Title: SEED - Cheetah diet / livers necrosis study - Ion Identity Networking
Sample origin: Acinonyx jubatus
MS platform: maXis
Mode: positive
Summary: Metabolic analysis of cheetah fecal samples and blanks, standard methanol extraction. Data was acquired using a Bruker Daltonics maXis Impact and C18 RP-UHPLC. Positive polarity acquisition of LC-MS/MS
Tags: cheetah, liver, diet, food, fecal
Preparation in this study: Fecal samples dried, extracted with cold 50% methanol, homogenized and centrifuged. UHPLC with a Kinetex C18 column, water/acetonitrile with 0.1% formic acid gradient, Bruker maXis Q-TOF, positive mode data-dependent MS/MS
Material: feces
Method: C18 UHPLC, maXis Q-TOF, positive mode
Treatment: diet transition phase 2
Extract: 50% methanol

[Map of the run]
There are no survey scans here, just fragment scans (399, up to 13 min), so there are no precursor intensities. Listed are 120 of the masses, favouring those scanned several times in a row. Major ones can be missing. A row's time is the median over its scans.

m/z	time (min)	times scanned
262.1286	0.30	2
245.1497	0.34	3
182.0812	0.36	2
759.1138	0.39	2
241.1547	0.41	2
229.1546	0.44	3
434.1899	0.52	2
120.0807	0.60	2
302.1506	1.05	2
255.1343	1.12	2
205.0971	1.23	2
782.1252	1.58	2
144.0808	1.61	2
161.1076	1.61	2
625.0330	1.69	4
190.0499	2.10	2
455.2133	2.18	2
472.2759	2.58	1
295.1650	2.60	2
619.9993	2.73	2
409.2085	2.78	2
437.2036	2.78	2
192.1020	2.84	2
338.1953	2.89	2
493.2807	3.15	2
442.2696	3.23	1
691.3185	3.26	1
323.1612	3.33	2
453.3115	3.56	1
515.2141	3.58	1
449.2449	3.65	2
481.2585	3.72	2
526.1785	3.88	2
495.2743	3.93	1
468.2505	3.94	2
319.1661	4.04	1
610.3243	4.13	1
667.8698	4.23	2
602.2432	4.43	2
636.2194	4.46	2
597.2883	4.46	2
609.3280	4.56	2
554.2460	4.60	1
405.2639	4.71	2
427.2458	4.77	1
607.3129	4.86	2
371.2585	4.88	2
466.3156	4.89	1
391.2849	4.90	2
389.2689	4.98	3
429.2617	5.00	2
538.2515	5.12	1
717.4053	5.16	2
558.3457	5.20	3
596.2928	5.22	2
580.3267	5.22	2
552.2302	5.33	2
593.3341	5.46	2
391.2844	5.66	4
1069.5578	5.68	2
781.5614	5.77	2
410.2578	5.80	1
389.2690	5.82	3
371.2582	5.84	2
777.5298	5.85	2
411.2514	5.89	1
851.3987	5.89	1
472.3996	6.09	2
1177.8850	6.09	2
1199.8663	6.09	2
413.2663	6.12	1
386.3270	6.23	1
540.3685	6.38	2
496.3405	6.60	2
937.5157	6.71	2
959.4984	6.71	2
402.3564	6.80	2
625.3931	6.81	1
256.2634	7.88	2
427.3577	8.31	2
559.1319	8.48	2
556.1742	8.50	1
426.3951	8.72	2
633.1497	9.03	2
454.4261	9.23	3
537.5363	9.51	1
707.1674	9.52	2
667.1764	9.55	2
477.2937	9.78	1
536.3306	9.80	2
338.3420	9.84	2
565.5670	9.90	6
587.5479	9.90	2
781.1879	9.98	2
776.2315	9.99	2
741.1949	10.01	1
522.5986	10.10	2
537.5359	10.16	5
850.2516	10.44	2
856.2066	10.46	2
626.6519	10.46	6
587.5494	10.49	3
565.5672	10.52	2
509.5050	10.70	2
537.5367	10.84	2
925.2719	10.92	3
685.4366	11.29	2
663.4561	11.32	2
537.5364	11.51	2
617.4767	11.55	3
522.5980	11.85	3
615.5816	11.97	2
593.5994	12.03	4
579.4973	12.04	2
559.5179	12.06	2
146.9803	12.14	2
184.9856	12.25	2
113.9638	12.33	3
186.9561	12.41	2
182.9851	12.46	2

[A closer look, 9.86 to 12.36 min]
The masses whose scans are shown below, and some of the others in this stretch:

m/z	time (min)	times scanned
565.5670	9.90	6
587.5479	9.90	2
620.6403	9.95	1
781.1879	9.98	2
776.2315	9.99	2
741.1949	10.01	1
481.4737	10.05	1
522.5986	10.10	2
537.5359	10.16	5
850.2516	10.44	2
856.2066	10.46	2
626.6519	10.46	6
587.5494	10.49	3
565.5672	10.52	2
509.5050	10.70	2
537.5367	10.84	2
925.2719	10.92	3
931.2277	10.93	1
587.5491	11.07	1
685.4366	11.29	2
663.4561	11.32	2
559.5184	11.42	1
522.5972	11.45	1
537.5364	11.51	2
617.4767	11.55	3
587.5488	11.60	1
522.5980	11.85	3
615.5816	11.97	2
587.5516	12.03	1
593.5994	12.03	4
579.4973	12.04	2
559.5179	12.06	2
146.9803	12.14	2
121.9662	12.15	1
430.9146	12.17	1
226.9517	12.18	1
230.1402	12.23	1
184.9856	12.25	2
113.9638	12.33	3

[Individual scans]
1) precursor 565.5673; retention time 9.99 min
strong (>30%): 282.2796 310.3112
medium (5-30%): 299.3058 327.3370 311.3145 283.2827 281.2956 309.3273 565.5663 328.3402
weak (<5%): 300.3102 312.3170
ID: Likely N-[2-(hexadecanoylamino)ethyl]octadecanamide, CCCCCCCCCCCCCCCCCC(=O)NCCNC(=O)CCCCCCCCCCCCCCC or a close isomer (C36H72N2O2, [M+H]+). Confidence 0.73. Class: Fatty Acyls.
Peak formulas, by exact mass:
565.5663 = precursor
327.3370 = C20H43N2O+
310.3112 = C20H40NO+
309.3273 = C20H41N2+
299.3058 = C18H39N2O+
282.2796 = C18H36NO+
281.2956 = C18H37N2+

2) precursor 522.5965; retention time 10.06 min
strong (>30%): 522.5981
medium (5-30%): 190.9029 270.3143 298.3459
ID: Composition C36H76N+; not identified further.

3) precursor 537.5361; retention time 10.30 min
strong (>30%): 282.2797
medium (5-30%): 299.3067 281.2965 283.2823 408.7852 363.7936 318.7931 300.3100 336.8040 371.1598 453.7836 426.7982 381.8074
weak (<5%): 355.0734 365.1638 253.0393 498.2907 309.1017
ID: [M+H]+ of C34H68N2O2; a weak lead is N-[2-(hexadecanoylamino)ethyl]hexadecanamide, CCCCCCCCCCCCCCCC(=O)NCCNC(=O)CCCCCCCCCCCCCCC or something close to it. Confidence 0.65. Class: Fatty Acyls.
Peak formulas, by exact mass:
299.3067 = C18H39N2O+
282.2797 = C18H36NO+

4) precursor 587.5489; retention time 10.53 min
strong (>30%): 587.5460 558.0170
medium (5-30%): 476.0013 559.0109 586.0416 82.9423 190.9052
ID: Composition C36H72N2NaO2+; not identified further. This ion alone may not settle the call.

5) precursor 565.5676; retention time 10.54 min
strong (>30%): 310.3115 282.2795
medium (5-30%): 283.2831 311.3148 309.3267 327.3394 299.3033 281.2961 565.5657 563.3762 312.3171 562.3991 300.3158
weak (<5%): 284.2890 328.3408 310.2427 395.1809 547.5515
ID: Tentative composition C36H73N2O2+. The call may need more than this one scan. Confidence 0.83.
Chance of each structure for C36H72N2O2 [M+H]+:
N-[2-(hexadecanoylamino)ethyl]octadecanamide, CCCCCCCCCCCCCCCCCC(=O)NCCNC(=O)CCCCCCCCCCCCCCC 0.11
CCCCCCCCCCCCCCCC(=O)NCCN(CC)C(=O)CCCCCCCCCCCCCCC (in silico) 0.05
other 0.84
Peak formulas, by exact mass:
565.5657 = precursor
310.3115 = C20H40NO+
309.3267 = C20H41N2+
282.2795 = C18H36NO+
281.2961 = C18H37N2+

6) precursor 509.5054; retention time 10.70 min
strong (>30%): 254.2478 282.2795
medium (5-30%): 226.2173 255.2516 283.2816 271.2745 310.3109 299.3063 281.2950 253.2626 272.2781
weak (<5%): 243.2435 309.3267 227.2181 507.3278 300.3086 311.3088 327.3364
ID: [M+H]+ of C32H64N2O2; a weak lead is N-[2-(tetradecanoylamino)ethyl]hexadecanamide, CCCCCCCCCCCCCCCC(=O)NCCNC(=O)CCCCCCCCCCCCC or something close to it. Confidence 0.50. Class: Fatty Acyls.
Peak formulas, by exact mass:
310.3109 = C20H40NO+
309.3267 = C20H41N2+
299.3063 = C18H39N2O+
282.2795 = C18H36NO+
281.2950 = C18H37N2+
271.2745 = C16H35N2O+
254.2478 = C16H32NO+
243.2435 = C14H31N2O+
226.2173 = C14H28NO+

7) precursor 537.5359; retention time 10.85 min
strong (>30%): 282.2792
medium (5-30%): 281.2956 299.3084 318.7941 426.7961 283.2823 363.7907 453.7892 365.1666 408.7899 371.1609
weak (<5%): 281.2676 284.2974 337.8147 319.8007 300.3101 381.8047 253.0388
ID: [M+H]+ of C34H68N2O2; a weak lead is N-[2-(hexadecanoylamino)ethyl]hexadecanamide, CCCCCCCCCCCCCCCC(=O)NCCNC(=O)CCCCCCCCCCCCCCC or something close to it. Confidence 0.64. Class: Fatty Acyls.
Peak formulas, by exact mass:
282.2792 = C18H36NO+
281.2956 = C18H37N2+

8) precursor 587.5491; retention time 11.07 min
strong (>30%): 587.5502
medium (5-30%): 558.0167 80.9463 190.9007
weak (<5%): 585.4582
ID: Reads as inorganic or metal-containing ion. A better scan would help confirm this. Confidence 0.78.

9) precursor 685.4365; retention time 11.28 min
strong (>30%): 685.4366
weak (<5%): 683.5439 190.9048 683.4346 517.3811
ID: Composition C42H63NaO4P+; not identified further. This ion alone may not settle the call.

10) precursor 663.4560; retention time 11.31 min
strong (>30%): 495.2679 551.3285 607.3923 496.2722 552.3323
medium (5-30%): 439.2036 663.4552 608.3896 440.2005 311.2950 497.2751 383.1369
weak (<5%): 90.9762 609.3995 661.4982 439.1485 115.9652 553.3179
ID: Putatively Tris(2,4-di-tert-butylphenyl)phosphate (C42H63O4P, [M+H]+): CC(C)(C)c1ccc(OP(=O)(Oc2ccc(C(C)(C)C)cc2C(C)(C)C)Oc2ccc(C(C)(C)C)cc2C(C)(C)C)c(C(C)(C)C)c1. (Organic acids and derivatives > Organic phosphoric acids and derivatives).
Peak formulas, by exact mass:
663.4552 = precursor
607.3923 = C38H56O4P+ (C4H8 lost)
551.3285 = C34H48O4P+
495.2679 = C30H40O4P+
439.2036 = C26H32O4P+

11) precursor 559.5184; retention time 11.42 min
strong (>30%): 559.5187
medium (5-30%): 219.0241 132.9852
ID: Reads as inorganic or metal-containing ion. A better scan would help confirm this. Confidence 0.78.

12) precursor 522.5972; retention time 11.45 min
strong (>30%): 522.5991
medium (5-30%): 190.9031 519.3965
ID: Tentative composition C36H76N+.

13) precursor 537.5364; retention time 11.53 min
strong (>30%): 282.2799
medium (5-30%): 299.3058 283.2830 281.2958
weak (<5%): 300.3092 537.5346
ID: [M+H]+ of C34H68N2O2; a weak lead is N-[2-(hexadecanoylamino)ethyl]hexadecanamide, CCCCCCCCCCCCCCCC(=O)NCCNC(=O)CCCCCCCCCCCCCCC or something close to it. Confidence 0.68. Class: Fatty Acyls.
Peak formulas, by exact mass:
537.5346 = precursor
299.3058 = C18H39N2O+
282.2799 = C18H36NO+
281.2958 = C18H37N2+

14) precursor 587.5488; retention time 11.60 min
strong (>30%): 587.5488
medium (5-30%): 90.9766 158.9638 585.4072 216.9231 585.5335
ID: Reads as inorganic or metal-containing ion. Confidence 0.80.

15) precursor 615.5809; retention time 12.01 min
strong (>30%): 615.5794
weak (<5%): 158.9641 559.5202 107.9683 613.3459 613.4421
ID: Composition C38H76N2NaO2+; not identified further. This ion alone may not settle the call.

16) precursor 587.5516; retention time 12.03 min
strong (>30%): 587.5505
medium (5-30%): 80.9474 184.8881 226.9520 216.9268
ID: Reads as inorganic or metal-containing ion. Confidence 0.65.

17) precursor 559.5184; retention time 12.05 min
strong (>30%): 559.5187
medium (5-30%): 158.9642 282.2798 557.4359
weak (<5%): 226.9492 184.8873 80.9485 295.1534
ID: Reads as inorganic or metal-containing ion. A better scan would help confirm this. Confidence 0.78.

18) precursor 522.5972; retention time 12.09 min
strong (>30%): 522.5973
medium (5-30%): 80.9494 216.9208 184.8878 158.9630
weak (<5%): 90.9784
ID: Reads as inorganic or metal-containing ion. Confidence 0.80.

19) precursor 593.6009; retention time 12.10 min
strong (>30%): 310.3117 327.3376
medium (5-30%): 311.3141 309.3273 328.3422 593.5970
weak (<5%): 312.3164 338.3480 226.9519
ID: Tentative composition C38H77N2O2+. The call may need more than this one scan. Confidence 0.63.
Chance of each structure for C38H76N2O2 [M+H]+:
CCCCCCCCCCCCCCCCCC(=O)NCCNC(=O)CCCCCCCCCCCCCCCCC 0.39
other 0.61
Peak formulas, by exact mass:
593.5970 = precursor
327.3376 = C20H43N2O+
310.3117 = C20H40NO+
309.3273 = C20H41N2+

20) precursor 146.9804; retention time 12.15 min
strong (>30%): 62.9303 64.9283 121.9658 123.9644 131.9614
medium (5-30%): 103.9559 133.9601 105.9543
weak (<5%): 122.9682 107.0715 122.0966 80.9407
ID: Reads as inorganic or metal-containing ion. Confidence 0.80.

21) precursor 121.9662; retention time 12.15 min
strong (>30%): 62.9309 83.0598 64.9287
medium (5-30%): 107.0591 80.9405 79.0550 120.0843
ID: Reads as inorganic or metal-containing ion. A better scan would help confirm this. Confidence 0.78.

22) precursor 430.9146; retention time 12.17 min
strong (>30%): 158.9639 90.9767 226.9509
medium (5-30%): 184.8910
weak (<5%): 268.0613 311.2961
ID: Reads as salt cluster ion. Confidence 0.84.

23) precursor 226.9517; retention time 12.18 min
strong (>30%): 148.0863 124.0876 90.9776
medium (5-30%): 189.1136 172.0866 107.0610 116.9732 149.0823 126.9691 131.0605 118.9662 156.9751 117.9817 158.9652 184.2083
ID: Reads as salt cluster ion. A better scan would help confirm this. Confidence 0.78.

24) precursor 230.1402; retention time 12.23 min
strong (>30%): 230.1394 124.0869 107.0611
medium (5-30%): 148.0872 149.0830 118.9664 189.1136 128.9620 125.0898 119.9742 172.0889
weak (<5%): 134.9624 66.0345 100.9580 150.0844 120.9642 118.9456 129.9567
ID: Tentative composition C12H16N5+. A better scan would help confirm this. Confidence 0.80.
Peak formulas, by exact mass:
230.1394 = precursor
189.1136 = C10H13N4+ (C2H3N lost)
149.0830 = C7H9N4+ (C5H7N lost)
148.0872 = C8H10N3+ (C4H6N2 lost)
124.0869 = C6H10N3+
107.0611 = C6H7N2+
66.0345 = C4H4N+

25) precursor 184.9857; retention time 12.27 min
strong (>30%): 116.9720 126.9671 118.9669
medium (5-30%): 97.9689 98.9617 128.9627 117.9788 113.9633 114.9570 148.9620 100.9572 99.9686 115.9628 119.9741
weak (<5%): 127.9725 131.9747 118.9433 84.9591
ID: Reads as inorganic or metal-containing ion. Confidence 0.80.

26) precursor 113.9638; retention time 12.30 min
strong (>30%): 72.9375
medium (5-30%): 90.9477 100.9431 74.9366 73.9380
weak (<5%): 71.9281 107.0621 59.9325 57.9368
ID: Reads as inorganic or metal-containing ion. Confidence 0.80.

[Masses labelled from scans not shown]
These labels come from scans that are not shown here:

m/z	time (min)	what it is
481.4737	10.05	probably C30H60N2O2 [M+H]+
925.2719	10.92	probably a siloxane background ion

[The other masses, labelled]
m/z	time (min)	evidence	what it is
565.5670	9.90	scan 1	likely N-[2-(hexadecanoylamino)ethyl]octadecanamide or an isomer, C36H72N2O2 [M+H]+, usually a lab contaminant
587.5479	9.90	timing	probably [M+Na]+ of the molecule that gives 565.5670 (likely N-[2-(hexadecanoylamino)ethyl]octadecanamide or an isomer), usually a lab contaminant
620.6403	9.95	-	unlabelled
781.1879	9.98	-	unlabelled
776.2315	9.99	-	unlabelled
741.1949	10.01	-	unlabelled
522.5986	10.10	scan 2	probably C36H76N+
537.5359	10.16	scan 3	tentatively N-[2-(hexadecanoylamino)ethyl]hexadecanamide or an isomer, C34H68N2O2 [M+H]+, usually a lab contaminant
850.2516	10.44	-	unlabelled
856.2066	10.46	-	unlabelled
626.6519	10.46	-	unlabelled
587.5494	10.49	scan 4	probably C36H72N2NaO2+
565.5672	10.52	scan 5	tentatively C36H73N2O2+
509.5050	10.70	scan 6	tentatively N-[2-(tetradecanoylamino)ethyl]hexadecanamide or an isomer, C32H64N2O2 [M+H]+, usually a lab contaminant
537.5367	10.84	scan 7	tentatively N-[2-(hexadecanoylamino)ethyl]hexadecanamide or an isomer, C34H68N2O2 [M+H]+, usually a lab contaminant
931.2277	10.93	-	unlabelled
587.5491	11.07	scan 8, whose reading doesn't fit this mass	unlabelled
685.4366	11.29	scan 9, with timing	probably [M+Na]+ of the molecule that gives 663.4561 (putatively Tris(2,4-di-tert-butylphenyl)phosphate), usually a lab contaminant
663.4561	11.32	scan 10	putatively Tris(2,4-di-tert-butylphenyl)phosphate, C42H63O4P [M+H]+, usually a lab contaminant
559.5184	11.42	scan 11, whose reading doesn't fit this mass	unlabelled
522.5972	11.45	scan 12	tentatively C36H76N+
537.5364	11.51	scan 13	tentatively N-[2-(hexadecanoylamino)ethyl]hexadecanamide or an isomer, C34H68N2O2 [M+H]+, usually a lab contaminant
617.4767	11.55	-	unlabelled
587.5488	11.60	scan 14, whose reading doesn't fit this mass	unlabelled
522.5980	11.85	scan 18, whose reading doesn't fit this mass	unlabelled
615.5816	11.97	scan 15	probably C38H76N2NaO2+
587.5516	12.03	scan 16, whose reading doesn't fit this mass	unlabelled
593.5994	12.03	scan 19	tentatively C38H77N2O2+
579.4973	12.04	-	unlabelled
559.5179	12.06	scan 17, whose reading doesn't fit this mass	unlabelled
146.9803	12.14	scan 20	probably an inorganic or metal-containing ion
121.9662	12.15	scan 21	probably an inorganic or metal-containing ion
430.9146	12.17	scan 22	probably a salt cluster ion
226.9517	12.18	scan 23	probably a salt cluster ion
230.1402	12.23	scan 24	tentatively C12H16N5+
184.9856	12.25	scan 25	probably an inorganic or metal-containing ion
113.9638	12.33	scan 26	probably an inorganic or metal-containing ion

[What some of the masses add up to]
- At 9.90 min, 2 masses probably come from one molecule, likely N-[2-(hexadecanoylamino)ethyl]octadecanamide or an isomer (C36H72N2O2), usually a lab contaminant: 565.5670 [M+H]+ and 587.5479 [M+Na]+.
- At 11.32 min, 2 masses probably come from one molecule, putatively Tris(2,4-di-tert-butylphenyl)phosphate (C42H63O4P), usually a lab contaminant: 663.4561 [M+H]+ and 685.4366 [M+Na]+.